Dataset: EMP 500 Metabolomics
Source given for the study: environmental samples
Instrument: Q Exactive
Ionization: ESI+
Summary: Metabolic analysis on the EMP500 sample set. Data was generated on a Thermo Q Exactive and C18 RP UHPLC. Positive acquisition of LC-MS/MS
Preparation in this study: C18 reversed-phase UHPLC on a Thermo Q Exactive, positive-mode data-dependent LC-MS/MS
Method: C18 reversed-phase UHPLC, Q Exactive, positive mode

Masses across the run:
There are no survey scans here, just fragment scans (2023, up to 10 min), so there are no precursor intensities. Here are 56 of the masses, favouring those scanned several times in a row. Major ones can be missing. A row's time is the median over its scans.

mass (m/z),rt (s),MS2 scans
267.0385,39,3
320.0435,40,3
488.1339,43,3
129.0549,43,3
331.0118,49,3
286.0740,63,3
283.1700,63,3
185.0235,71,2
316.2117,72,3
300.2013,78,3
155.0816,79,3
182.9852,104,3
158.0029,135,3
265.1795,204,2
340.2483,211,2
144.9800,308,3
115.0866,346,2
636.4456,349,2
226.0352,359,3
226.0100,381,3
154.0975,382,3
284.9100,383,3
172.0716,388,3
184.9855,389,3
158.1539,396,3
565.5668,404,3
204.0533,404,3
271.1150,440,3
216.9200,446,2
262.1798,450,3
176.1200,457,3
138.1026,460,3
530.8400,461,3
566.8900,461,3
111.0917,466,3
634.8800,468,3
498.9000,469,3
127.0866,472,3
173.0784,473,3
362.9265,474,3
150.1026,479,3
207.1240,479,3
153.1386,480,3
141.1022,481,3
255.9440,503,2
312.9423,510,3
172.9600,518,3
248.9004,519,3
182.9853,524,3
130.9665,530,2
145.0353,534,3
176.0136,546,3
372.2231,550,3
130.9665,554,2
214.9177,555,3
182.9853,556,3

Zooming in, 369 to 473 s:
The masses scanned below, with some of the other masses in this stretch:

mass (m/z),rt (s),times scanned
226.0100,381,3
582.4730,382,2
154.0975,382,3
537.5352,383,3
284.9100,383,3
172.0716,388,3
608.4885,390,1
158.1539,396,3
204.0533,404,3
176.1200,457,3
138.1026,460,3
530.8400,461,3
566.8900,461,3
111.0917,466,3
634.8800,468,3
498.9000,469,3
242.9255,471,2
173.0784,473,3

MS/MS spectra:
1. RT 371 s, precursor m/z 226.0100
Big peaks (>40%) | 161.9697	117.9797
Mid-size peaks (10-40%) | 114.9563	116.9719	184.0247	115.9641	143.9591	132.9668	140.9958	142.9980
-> Reads as inorganic or metal-containing ion. (p = 0.80)

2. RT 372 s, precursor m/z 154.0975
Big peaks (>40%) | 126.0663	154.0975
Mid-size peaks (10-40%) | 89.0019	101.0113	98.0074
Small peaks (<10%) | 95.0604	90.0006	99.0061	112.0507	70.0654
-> Ion formula C7H12N3O+; adduct and structure open. (p = 1.00).
Peak formulas, by exact mass:
- 70.0654 C4H8N+ (C3H4N2O lost)
- 95.0604 C5H7N2+ (C2H5NO lost)
- 112.0507 C4H6N3O+ (C3H6 lost)
- 126.0663 C5H8N3O+ (C2H4 lost)
- 154.0975 C7H12N3O+ precursor

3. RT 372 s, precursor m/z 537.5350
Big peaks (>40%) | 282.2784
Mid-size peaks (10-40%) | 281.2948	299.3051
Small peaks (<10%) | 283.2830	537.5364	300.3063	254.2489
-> [M+H]+ of C34H68N2O2; a weak lead is N-[2-(hexadecanoylamino)ethyl]hexadecanamide, CCCCCCCCCCCCCCCC(=O)NCCNC(=O)CCCCCCCCCCCCCCC or something close to it. (p = 0.68).
Peak formulas, by exact mass:
- 281.2948 C18H37N2+
- 282.2784 C18H36NO+
- 299.3051 C18H39N2O+
- 537.5364 C34H69N2O2+ precursor

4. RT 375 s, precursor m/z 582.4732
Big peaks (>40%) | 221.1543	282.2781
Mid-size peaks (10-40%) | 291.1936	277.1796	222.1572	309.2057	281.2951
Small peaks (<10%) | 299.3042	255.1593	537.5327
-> Ion formula C34H64NO6+; adduct and structure open. (p = 0.98).
Peak formulas, by exact mass:
- 221.1543 C14H21O2+
- 255.1593 C14H23O4+
- 277.1796 C17H25O3+
- 282.2781 C18H36NO+
- 291.1936 C18H27O3+
- 309.2057 C18H29O4+

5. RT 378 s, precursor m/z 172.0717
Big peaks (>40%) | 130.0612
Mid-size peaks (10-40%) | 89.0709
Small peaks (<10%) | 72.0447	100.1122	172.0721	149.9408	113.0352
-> Likely formula C6H9N3O3 ([M+H]+, ion C6H10N3O3+). (p = 0.91).
Candidates for C6H9N3O3 [M+H]+, with the chance of each:
- 1-[2-(nitromethylidene)imidazolidin-1-yl]ethanone, CC(=O)N1CCNC1=C[N+](=O)[O-]: 11%
- none of these: 89%
Peak formulas, by exact mass:
- 72.0447 C3H6NO+
- 89.0709 C3H9N2O+ (C3HNO2 lost)
- 130.0612 C4H8N3O2+ (C2H2O lost)
- 172.0721 C6H10N3O3+ precursor

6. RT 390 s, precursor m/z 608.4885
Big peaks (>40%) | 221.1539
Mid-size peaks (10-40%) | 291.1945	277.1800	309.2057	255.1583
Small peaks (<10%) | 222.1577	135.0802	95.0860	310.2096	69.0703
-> Ion formula probably C36H66NO6+. (p = 0.79).
Peak formulas, by exact mass:
- 135.0802 C9H11O+
- 221.1539 C14H21O2+
- 255.1583 C14H23O4+
- 277.1800 C17H25O3+
- 291.1945 C18H27O3+
- 309.2057 C18H29O4+

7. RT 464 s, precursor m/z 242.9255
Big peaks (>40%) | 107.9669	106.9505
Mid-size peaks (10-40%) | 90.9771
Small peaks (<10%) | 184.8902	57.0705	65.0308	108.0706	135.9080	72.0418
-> Reads as inorganic or metal-containing ion. (p = 0.80)

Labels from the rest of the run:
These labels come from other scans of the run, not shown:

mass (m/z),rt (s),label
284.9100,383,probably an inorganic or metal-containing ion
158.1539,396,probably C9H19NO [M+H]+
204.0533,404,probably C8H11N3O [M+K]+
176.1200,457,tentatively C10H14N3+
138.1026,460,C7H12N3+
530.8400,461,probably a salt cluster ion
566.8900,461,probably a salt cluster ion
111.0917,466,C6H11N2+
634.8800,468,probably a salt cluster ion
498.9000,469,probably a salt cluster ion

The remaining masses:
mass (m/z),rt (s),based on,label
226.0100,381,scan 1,probably an inorganic or metal-containing ion
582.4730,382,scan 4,C34H64NO6+
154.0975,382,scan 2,C7H12N3O+
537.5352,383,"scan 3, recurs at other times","tentatively N-[2-(hexadecanoylamino)ethyl]hexadecanamide or an isomer, C34H68N2O2 [M+H]+, usually a lab contaminant (perhaps background, or a peak's tail)"
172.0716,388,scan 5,probably C6H9N3O3 [M+H]+
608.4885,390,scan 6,tentatively C36H66NO6+
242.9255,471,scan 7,probably an inorganic or metal-containing ion
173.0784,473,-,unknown